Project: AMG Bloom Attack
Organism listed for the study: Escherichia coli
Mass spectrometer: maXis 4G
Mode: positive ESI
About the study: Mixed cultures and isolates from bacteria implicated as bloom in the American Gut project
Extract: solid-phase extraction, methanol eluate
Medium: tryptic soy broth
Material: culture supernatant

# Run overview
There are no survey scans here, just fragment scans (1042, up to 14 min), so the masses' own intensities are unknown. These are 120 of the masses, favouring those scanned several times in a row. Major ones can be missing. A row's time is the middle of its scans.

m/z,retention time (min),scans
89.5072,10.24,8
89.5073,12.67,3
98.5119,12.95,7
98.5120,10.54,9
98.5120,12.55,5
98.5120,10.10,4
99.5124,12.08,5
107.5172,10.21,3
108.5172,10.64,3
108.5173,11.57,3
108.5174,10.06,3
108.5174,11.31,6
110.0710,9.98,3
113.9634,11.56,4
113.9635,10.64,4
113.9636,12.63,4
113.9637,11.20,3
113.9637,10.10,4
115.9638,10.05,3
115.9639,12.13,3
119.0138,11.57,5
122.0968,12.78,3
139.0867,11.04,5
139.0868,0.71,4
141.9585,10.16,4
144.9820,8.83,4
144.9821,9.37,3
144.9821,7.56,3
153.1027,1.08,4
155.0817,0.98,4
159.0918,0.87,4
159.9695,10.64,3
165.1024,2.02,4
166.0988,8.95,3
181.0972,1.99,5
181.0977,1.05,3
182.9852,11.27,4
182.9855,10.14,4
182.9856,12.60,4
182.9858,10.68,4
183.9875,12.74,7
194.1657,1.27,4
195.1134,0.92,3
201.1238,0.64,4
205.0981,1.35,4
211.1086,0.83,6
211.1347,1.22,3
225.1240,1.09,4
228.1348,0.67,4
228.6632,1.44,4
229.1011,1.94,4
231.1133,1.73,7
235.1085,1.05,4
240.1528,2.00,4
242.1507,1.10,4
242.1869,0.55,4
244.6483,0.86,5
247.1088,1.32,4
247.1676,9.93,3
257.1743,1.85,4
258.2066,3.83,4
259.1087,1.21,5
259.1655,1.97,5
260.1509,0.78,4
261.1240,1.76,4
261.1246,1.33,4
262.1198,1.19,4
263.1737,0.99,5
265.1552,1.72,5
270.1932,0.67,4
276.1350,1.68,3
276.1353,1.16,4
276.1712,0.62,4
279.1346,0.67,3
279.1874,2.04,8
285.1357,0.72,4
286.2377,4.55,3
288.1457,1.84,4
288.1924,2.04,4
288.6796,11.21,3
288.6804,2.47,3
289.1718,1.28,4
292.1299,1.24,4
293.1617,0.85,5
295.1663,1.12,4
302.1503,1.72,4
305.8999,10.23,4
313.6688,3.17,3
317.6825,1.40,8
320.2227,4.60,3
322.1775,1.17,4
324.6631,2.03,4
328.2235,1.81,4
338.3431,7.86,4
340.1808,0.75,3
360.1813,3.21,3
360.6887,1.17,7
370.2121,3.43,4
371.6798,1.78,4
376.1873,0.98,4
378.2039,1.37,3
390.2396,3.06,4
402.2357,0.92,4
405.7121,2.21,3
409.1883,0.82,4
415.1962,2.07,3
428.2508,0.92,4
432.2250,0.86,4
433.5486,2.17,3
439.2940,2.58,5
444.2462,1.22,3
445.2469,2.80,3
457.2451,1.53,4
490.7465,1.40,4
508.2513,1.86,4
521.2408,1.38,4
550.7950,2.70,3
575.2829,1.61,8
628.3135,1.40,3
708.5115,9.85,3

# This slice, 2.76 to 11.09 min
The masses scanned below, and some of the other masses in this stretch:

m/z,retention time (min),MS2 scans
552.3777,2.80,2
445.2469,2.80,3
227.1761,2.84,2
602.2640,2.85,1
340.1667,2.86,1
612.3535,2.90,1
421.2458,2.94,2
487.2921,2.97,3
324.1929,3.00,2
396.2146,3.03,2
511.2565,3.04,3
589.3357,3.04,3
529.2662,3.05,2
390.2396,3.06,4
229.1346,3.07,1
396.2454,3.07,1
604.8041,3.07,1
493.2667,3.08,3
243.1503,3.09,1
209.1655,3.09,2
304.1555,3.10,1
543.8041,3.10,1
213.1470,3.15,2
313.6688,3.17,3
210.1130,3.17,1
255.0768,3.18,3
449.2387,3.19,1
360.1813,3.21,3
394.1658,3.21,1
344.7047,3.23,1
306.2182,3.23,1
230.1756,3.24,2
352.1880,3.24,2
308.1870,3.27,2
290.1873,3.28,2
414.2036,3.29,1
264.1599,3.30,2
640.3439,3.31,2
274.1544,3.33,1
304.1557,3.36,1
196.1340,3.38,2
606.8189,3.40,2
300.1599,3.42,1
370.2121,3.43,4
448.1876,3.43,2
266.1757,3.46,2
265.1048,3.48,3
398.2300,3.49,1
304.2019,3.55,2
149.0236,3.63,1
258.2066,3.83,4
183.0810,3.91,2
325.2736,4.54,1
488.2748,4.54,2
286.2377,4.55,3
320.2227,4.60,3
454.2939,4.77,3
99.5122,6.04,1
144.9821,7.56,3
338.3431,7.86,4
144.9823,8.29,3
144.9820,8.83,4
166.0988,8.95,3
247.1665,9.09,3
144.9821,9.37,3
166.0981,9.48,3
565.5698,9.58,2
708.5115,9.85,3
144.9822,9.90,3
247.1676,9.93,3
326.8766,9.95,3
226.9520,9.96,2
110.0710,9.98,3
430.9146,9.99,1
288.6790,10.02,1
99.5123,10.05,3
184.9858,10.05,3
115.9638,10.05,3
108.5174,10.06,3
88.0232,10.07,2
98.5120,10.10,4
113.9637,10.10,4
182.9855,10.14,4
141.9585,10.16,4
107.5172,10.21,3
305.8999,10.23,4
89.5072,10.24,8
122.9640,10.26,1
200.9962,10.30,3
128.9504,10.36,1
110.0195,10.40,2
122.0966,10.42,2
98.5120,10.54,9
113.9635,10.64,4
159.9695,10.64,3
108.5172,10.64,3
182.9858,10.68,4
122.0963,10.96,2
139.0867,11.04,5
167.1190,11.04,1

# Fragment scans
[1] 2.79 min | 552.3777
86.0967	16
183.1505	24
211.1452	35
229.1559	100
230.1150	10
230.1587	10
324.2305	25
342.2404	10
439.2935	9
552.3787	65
Ion C28H50N5O6+, likely [M+H]+ of C28H49N5O6; structure open. (p = 0.97). Likely class: Carboxylic acids and derivatives.
Possible structures for C28H49N5O6 [M+H]+ (probability): CC(C)CC(N)C(=O)N1CCCC1C(=O)NC(CC(C)C)C(=O)N1CCCC1C(=O)NC(CC(C)C)C(=O)O, p=0.33; CCC(C)C(N)C(=O)N1CCCC1C(=O)NC(C(=O)N1CCCC1C(=O)NC(C(=O)O)C(C)CC)C(C)CC (in silico), p=0.10; not listed, p=0.57
Peaks: 86.0967: C5H12N+; 183.1505: C10H19N2O+; 211.1452: C11H19N2O2+; 229.1559: C11H21N2O3+; 324.2305: C17H30N3O3+; 552.3787: C28H50N5O6+ precursor

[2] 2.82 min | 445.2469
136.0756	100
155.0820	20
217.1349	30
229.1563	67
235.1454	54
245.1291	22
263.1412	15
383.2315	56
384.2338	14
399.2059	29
Losses from the precursor: C2H6O to 399.2059.

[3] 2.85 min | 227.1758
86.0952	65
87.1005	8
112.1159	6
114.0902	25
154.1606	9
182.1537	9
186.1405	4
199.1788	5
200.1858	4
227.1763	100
The ion is C12H23N2O2+. (p = 0.90). Likely class: Carboxylic acids and derivatives. A better scan would help confirm this.
Possible structures (probability): Leucylleucine, CC(C)CC(N)C(=O)NC(CC(C)C)C(=O)O as [M+H-H2O]+, p=0.21; Cyclo(L-leucyl-leucyl), CC(C)CC1NC(=O)C(CC(C)C)NC1=O as [M+H]+, p=0.05; Cyclo-(Leu-Ile), CCC(C)C1N=C(O)C(CC(C)C)N=C1O as [M+H]+, p=0.05; not listed, p=0.69
Peaks: 86.0952: C5H12N+; 114.0902: C6H12NO+; 182.1537: C11H20NO+ (CH3NO lost); 199.1788: C11H23N2O+ (CO lost); 227.1763: C12H23N2O2+ precursor

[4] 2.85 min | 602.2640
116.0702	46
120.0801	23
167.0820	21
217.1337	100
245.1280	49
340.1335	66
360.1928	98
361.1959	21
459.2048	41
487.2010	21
Ion C29H40N5O7S+, likely [M+H]+ of C29H39N5O7S; structure open. (p = 0.94).
Possible structures for C29H39N5O7S [M+H]+ (probability): CSCCC(NC(=O)C1CCC(=O)N1)C(=O)N1CCCC1C(=O)NC(Cc1ccccc1)C(=O)N1CCCC1C(=O)O (in silico), p=0.22; not listed, p=0.78
Peaks: 116.0702: C5H10NO2+; 120.0801: C8H10N+; 167.0820: C8H11N2O2+; 217.1337: C13H17N2O+; 245.1280: C14H17N2O2+

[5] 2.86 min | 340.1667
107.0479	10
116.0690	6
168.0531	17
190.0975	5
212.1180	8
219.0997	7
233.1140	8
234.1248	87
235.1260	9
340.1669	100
Tentative composition C19H22N3O3+. (p = 0.55).
Peaks: 116.0690: C5H10NO2+; 190.0975: C10H12N3O+; 212.1180: C13H14N3+; 340.1669: C19H22N3O3+ precursor

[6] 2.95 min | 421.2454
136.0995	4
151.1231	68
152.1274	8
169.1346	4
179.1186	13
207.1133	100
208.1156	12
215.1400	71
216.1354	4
Ion C21H33N4O5+, likely [M+H]+ of C21H32N4O5; structure open. (p = 0.84). Likely class: Carboxylic acids and derivatives.
Peaks: 151.1231: C9H15N2+; 169.1346: C9H17N2O+; 179.1186: C10H15N2O+; 207.1133: C11H15N2O2+; 215.1400: C10H19N2O3+

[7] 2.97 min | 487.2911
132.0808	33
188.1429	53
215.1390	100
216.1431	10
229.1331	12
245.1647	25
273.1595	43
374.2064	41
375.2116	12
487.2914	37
Ion C26H39N4O5+, likely [M+H]+ of C26H38N4O5; structure open. (p = 0.76).
Peaks: 132.0808: C9H10N+; 188.1429: C13H18N+; 215.1390: C10H19N2O3+; 229.1331: C14H17N2O+; 245.1647: C15H21N2O+; 273.1595: C16H21N2O2+; 374.2064: C20H28N3O4+; 487.2914: C26H39N4O5+ precursor

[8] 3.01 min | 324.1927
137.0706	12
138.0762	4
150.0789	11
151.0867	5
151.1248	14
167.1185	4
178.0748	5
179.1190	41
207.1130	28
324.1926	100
Ion C16H26N3O4+, likely [M+H]+ of C16H25N3O4; structure open. (p = 0.98). Likely class: Carboxylic acids and derivatives.
Peaks: 137.0706: C7H9N2O+; 151.0867: C8H11N2O+; 167.1185: C9H15N2O+; 179.1190: C10H15N2O+; 207.1130: C11H15N2O2+; 324.1926: C16H26N3O4+ precursor

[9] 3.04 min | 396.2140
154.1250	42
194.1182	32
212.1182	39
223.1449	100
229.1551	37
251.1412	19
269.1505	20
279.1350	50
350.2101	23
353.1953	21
Ion C19H30N3O6+, likely [M+H]+ of C19H29N3O6; structure open. A better scan would help confirm this. (p = 0.71).
Peaks: 194.1182: C11H16NO2+; 212.1182: C13H14N3+; 223.1449: C12H19N2O2+; 229.1551: C11H21N2O3+; 279.1350: C14H19N2O4+; 350.2101: C18H28N3O4+ (CH2O2 lost)

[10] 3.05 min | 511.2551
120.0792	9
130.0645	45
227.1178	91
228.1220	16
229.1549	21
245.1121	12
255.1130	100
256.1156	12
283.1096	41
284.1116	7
Ion C27H35N4O6+, likely [M+H]+ of C27H34N4O6; structure open. (p = 0.93).
Peaks: 120.0792: C8H10N+; 130.0645: C9H8N+; 227.1178: C14H15N2O+; 229.1549: C11H21N2O3+; 245.1121: C10H17N2O5+; 255.1130: C15H15N2O2+; 283.1096: C16H15N2O3+

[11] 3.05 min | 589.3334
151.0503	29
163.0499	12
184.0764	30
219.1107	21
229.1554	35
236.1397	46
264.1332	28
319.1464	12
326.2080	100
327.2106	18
No confident match or formula.

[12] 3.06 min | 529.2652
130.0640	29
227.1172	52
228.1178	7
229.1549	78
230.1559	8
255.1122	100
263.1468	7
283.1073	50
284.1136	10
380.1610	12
The ion is C27H37N4O7+. This ion alone may not settle the call. (p = 0.94).
Peaks: 130.0640: C9H8N+; 227.1172: C14H15N2O+; 229.1549: C11H21N2O3+; 255.1122: C15H15N2O2+; 263.1468: C12H23O6+; 283.1073: C16H15N2O3+

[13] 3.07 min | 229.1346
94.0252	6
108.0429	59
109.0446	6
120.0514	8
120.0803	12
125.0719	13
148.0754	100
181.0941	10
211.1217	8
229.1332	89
Ion C14H17N2O+, likely [M+H]+ of C14H16N2O; structure open. (p = 0.95).
Peaks: 108.0429: C6H6NO+; 120.0803: C8H10N+; 125.0719: C6H9N2O+; 148.0754: C9H10NO+ (C5H7N lost); 211.1217: C14H15N2+ (H2O lost); 229.1332: C14H17N2O+ precursor

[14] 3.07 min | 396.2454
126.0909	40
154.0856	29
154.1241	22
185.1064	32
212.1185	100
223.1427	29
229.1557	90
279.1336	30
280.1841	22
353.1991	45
Fragments with one fitting formula: 154.1241 C9H16NO+.

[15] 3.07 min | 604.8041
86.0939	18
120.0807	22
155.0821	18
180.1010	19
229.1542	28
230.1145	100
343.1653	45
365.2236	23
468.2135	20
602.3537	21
Fragments with one fitting formula: 120.0807 C8H10N+.

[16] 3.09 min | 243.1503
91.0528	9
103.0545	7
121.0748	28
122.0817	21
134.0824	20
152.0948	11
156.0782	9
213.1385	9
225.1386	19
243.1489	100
Tentative composition C15H19N2O+. (p = 0.68).
Peaks: 91.0528: C7H7+; 103.0545: C8H7+; 121.0748: C7H9N2+; 213.1385: C14H17N2+ (CH2O lost); 225.1386: C15H17N2+ (H2O lost); 243.1489: C15H19N2O+ precursor

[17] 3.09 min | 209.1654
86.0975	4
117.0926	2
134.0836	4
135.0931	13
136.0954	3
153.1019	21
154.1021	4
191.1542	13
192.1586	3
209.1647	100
Ion C12H21N2O+, likely [M+H]+ of C12H20N2O; structure open. (p = 0.80).
Peaks: 86.0975: C5H12N+; 135.0931: C8H11N2+ (C4H10O lost); 153.1019: C8H13N2O+ (C4H8 lost); 191.1542: C12H19N2+ (H2O lost); 209.1647: C12H21N2O+ precursor

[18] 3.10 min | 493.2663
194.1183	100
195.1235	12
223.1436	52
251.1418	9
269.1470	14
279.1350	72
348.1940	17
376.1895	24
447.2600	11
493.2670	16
Ion C24H37N4O7+, likely [M+H]+ of C24H36N4O7; structure open. (p = 0.86).
Peaks: 194.1183: C11H16NO2+; 223.1436: C12H19N2O2+; 251.1418: C18H19O+; 279.1350: C14H19N2O4+; 447.2600: C23H35N4O5+ (CH2O2 lost)

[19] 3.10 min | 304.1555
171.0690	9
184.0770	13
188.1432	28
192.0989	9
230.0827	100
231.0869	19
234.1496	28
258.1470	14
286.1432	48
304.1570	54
Ion C17H22NO4+, likely [M+H]+ of C17H21NO4; structure open. (p = 0.84).
Peaks: 184.0770: C12H10NO+; 188.1432: C13H18N+; 230.0827: C13H12NO3+ (C4H10O lost); 234.1496: C14H20NO2+ (C3H2O2 lost); 258.1470: C16H20NO2+ (CH2O2 lost); 286.1432: C17H20NO3+ (H2O lost); 304.1570: C17H22NO4+ precursor

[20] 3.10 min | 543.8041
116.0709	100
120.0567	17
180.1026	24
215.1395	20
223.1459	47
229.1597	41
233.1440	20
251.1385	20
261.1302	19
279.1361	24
Fragments with one fitting formula: 116.0709 C5H10NO2+.

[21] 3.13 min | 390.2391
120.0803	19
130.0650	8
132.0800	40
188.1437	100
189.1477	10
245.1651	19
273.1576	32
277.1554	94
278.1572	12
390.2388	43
Tentative composition C21H32N3O4+. (p = 0.78).
Peaks: 120.0803: C8H10N+; 130.0650: C9H8N+; 132.0800: C9H10N+; 188.1437: C13H18N+; 245.1651: C15H21N2O+; 273.1576: C16H21N2O2+; 390.2388: C21H32N3O4+ precursor

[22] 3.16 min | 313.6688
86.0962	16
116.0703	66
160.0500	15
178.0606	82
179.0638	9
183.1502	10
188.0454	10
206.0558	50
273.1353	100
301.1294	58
Fragments with one fitting formula: 86.0962 C5H12N+.

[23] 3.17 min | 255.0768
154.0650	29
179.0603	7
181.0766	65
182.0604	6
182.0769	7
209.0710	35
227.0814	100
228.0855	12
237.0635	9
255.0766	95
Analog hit: 11-Hydroxycanthin-6-one | O=c1cccc2c1c1cc[nH]c3ccc(=O)n2c31 | [M+H]+ | delta +18.0106 | +H2O. 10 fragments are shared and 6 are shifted. That gives C14H11N2O3+. Probably water added: a hydrated form, or a less dehydrated ion of the same compound; the site is not known. The scaffold is a hypothesis.
Peaks: 154.0650: C11H8N+; 179.0603: C12H7N2+ (C2H4O3 lost); 181.0766: C12H9N2+ (C2H2O3 lost); 182.0604: C12H8NO+ (C2H3NO2 lost); 209.0710: C13H9N2O+ (CH2O2 lost); 227.0814: C13H11N2O2+ (CO lost); 237.0635: C14H9N2O2+ (H2O lost); 255.0766: C14H11N2O3+ precursor

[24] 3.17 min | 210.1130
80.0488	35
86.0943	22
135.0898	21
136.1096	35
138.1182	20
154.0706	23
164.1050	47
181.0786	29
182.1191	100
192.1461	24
The ion is C11H16NO3+.

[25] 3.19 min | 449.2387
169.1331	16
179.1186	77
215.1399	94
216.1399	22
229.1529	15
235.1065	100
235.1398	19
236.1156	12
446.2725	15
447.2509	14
Ion C22H33N4O6+, likely [M+H]+ of C22H32N4O6; structure open. (p = 0.76).
Peaks: 169.1331: C9H17N2O+; 179.1186: C10H15N2O+; 215.1399: C10H19N2O3+; 216.1399: C14H18NO+; 229.1529: C11H21N2O3+; 235.1065: C12H15N2O3+; 235.1398: C8H19N4O4+

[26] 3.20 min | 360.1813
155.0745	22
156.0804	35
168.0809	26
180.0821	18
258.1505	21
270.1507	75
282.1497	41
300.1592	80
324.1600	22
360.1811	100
Ion C20H26NO5+, likely [M+H]+ of C20H25NO5; structure open. (p = 0.95).
Peaks: 156.0804: C11H10N+; 168.0809: C12H10N+; 180.0821: C13H10N+; 258.1505: C16H20NO2+; 270.1507: C17H20NO2+ (C3H6O3 lost); 282.1497: C18H20NO2+ (C2H6O3 lost); 300.1592: C18H22NO3+ (C2H4O2 lost); 324.1600: C20H22NO3+ (2 H2O lost)

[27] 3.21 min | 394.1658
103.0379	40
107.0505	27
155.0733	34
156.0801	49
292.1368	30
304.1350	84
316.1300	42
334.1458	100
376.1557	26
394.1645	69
Tentative composition C23H24NO5+. (p = 0.68).
Peaks: 103.0379: C4H7O3+; 107.0505: C7H7O+; 156.0801: C11H10N+; 304.1350: C20H18NO2+ (C3H6O3 lost); 334.1458: C21H20NO3+ (C2H4O2 lost); 376.1557: C23H22NO4+ (H2O lost); 394.1645: C23H24NO5+ precursor

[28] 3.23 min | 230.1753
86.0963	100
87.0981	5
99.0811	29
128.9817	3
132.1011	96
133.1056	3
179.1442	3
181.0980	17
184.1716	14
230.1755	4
The ion is C12H24NO3+. (p = 1.00). Likely class: Carboxylic acids and derivatives.
Peaks: 86.0963: C5H12N+; 99.0811: C6H11O+; 132.1011: C6H14NO2+ (C6H10O lost); 230.1755: C12H24NO3+ precursor

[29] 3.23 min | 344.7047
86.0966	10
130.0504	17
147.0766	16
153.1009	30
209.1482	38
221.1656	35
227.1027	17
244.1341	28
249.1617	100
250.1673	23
Fragments with one fitting formula: 86.0966 C5H12N+.

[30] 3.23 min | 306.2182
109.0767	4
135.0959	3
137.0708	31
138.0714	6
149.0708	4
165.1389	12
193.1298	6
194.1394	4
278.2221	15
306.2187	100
Formula candidates: C17H28N3O2+, score 0.30. Losses from the precursor: CO to 278.2221. Fragments with one fitting formula: 165.1389 C10H17N2+, 109.0767 C6H9N2+.

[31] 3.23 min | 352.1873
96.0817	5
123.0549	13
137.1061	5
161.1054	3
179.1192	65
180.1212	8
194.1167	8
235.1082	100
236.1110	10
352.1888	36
Formula candidates: C17H26N3O5+, score 0.17.

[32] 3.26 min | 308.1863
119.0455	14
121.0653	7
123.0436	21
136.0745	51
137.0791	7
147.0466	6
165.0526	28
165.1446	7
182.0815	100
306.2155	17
C17H25NO4, [M+H]+: Tyr-C8:0 or an isomer (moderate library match). CCCCCCCC(=O)NC(Cc1ccc(O)cc1)C(=O)O. (Organic acids and derivatives > Carboxylic acids and derivatives).
Peaks: 123.0436: C7H7O2+; 136.0745: C8H10NO+; 182.0815: C9H12NO3+

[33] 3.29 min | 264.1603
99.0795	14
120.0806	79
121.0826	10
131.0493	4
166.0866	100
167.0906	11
Phe-C6:0, C15H21NO3, [M+H]+, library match (level 2). SMILES CCCCCC(=O)NC(Cc1ccccc1)C(=O)O.
Peaks: 99.0795: C6H11O+ from *C(=O)CCCCC; 120.0806: C8H10N+ phenylalanine immonium; 131.0493: C9H7O+; 166.0866: C9H12NO2+ from *NC(Cc1ccccc1)C(=O)O

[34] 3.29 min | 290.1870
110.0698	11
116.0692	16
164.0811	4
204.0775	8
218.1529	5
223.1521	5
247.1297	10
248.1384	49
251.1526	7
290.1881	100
Tentative composition C16H24N3O2+. (p = 0.51).
Peaks: 110.0698: C5H8N3+; 116.0692: C5H10NO2+; 164.0811: C8H10N3O+; 204.0775: C10H10N3O2+ (C6H14 lost); 218.1529: C14H20NO+ (C2H4N2O lost); 248.1384: C13H18N3O2+ (C3H6 lost); 290.1881: C16H24N3O2+ precursor

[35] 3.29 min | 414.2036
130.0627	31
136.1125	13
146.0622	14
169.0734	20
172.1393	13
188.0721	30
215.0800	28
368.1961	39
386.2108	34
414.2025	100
Tentative composition C22H28N3O5+. A better scan would help confirm this. (p = 0.81).
Peaks: 136.1125: C9H14N+; 188.0721: C11H10NO2+; 215.0800: C12H11N2O2+; 368.1961: C21H26N3O3+ (CH2O2 lost); 386.2108: C21H28N3O4+ (CO lost); 414.2025: C22H28N3O5+ precursor

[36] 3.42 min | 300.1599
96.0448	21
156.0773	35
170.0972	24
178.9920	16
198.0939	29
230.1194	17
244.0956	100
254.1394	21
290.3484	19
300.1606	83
Tentative composition C18H22NO3+.

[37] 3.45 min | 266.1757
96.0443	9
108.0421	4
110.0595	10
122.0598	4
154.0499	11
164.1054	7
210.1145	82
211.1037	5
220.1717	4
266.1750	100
Ion C15H24NO3+, likely [M+H]+ of C15H23NO3; structure open.

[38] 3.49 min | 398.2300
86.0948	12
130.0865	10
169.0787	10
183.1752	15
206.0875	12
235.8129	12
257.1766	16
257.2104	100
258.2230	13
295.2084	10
Fragments are those of a lysophosphatidylethanolamine. Mass fits LPE 12:0, C17H36NO7P, as [M+H]+.
Peaks: 130.0865: C6H12NO2+; 183.1752: C12H23O+; 257.1766: C14H25O4+; 257.2104: C15H29O3+

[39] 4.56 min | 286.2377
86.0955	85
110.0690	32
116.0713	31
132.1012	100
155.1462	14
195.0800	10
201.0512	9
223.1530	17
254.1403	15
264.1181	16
Ion C16H32NO3+, likely [M+H]+ of C16H31NO3; structure open. (p = 0.98). Likely class: Carboxylic acids and derivatives.
Peaks: 86.0955: C5H12N+; 116.0713: C5H10NO2+; 132.1012: C6H14NO2+

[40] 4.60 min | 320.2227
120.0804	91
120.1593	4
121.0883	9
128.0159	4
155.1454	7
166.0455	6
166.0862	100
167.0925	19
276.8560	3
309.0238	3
[M+H]+ of C19H29NO3. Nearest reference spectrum Phe-C10:0, CCCCCCCCCC(=O)NC(Cc1ccccc1)C(=O)O; the fit is partial, so an isomer is as likely.
Peaks: 120.0804: C8H10N+; 166.0862: C9H12NO2+

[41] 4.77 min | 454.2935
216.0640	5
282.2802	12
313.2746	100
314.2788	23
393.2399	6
Level 3: LPE 16:0 | C21H44NO7P | [M+H]+. The spectrum gives chain length, not branching or attachment site.
Peaks: 282.2802: C18H36NO+; 313.2746: C19H37O3+; 393.2399: C19H38O6P+ (C2H7NO lost)

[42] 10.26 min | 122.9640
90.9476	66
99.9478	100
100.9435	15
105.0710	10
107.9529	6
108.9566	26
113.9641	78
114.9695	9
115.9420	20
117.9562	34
Likely inorganic or metal-containing ion. (p = 0.80)

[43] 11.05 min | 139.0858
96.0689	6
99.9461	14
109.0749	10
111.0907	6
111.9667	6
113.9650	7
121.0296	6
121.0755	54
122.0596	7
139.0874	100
Ion C7H11N2O+, likely [M+H]+ of C7H10N2O; structure open. (p = 0.83).
Peaks: 109.0749: C6H9N2+ (CH2O lost); 111.0907: C6H11N2+ (CO lost); 121.0755: C7H9N2+ (H2O lost); 122.0596: C7H8NO+ (NH3 lost); 139.0874: C7H11N2O+ precursor

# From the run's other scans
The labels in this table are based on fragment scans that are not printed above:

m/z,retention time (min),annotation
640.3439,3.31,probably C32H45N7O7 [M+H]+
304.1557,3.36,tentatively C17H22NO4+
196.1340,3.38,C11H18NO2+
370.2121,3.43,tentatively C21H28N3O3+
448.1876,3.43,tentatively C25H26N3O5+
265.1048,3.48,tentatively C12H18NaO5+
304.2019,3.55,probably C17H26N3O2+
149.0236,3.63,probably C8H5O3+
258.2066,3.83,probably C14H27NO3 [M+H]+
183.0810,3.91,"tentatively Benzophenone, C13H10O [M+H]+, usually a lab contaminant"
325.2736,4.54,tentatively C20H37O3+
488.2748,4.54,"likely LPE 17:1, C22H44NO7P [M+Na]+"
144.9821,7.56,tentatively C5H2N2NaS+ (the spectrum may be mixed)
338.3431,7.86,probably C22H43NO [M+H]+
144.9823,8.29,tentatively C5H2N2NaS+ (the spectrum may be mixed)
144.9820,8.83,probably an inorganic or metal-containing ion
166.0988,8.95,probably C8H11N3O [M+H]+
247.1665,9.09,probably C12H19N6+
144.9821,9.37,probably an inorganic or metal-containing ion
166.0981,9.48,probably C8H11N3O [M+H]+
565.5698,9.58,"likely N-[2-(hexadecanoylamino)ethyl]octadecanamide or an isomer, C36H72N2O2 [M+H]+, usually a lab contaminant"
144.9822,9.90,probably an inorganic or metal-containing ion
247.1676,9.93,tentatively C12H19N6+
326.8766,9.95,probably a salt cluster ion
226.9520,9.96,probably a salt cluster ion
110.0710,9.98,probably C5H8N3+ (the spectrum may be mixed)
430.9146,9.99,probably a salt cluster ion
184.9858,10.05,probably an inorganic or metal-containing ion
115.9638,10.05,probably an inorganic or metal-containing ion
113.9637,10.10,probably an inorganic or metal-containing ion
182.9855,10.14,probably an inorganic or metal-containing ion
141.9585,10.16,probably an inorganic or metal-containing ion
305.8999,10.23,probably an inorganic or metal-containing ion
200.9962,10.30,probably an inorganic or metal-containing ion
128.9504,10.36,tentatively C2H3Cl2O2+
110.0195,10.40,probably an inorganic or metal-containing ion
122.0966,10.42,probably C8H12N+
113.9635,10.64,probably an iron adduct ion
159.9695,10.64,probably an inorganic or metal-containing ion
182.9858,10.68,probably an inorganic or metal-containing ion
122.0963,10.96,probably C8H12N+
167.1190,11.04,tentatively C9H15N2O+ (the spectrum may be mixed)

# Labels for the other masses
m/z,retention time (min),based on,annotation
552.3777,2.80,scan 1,probably C28H49N5O6 [M+H]+
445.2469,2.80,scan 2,no label
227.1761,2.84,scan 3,probably C12H23N2O2+
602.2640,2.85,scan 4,probably C29H39N5O7S [M+H]+
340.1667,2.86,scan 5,tentatively C19H22N3O3+
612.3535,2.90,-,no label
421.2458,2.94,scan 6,probably C21H32N4O5 [M+H]+
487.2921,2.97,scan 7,probably C26H38N4O5 [M+H]+
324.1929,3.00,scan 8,probably C16H25N3O4 [M+H]+
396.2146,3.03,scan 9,probably C19H29N3O6 [M+H]+
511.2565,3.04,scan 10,probably C27H34N4O6 [M+H]+
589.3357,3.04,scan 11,no label
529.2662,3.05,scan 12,probably C27H37N4O7+
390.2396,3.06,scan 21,tentatively C21H32N3O4+
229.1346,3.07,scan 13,probably C14H16N2O [M+H]+
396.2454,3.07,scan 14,no label
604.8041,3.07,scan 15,no label
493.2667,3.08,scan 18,probably C24H36N4O7 [M+H]+
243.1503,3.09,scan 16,tentatively C15H19N2O+
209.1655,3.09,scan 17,probably C12H20N2O [M+H]+
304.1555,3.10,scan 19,probably C17H21NO4 [M+H]+
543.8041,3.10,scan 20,no label
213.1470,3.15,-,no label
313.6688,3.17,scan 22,no label
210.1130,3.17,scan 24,probably C11H16NO3+
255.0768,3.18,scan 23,C14H11N2O3+
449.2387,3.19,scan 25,probably C22H32N4O6 [M+H]+
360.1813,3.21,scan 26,probably C20H25NO5 [M+H]+
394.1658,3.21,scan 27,tentatively C23H24NO5+
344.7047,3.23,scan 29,no label
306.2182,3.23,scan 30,no label
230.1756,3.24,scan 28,C12H24NO3+
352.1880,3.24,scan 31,no label
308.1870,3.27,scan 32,"tentatively Tyr-C8:0 or an isomer, C17H25NO4 [M+H]+"
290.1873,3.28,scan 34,tentatively C16H24N3O2+
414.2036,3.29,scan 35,tentatively C22H28N3O5+
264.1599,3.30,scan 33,"putatively Phe-C6:0, C15H21NO3 [M+H]+"
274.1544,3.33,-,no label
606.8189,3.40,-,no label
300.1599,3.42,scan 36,tentatively C18H22NO3+
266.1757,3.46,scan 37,probably C15H23NO3 [M+H]+
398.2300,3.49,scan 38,"LPE 12:0, C17H36NO7P [M+H]+"
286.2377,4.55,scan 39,probably C16H31NO3 [M+H]+
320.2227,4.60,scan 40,"tentatively Phe-C10:0 or an isomer, C19H29NO3 [M+H]+"
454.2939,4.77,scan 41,"LPE 16:0, C21H44NO7P [M+H]+"
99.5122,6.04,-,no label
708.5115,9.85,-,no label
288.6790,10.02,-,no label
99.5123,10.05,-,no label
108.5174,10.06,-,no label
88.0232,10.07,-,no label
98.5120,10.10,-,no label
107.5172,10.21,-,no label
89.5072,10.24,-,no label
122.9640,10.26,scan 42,probably an inorganic or metal-containing ion
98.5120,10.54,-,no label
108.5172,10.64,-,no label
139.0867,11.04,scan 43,probably C7H10N2O [M+H]+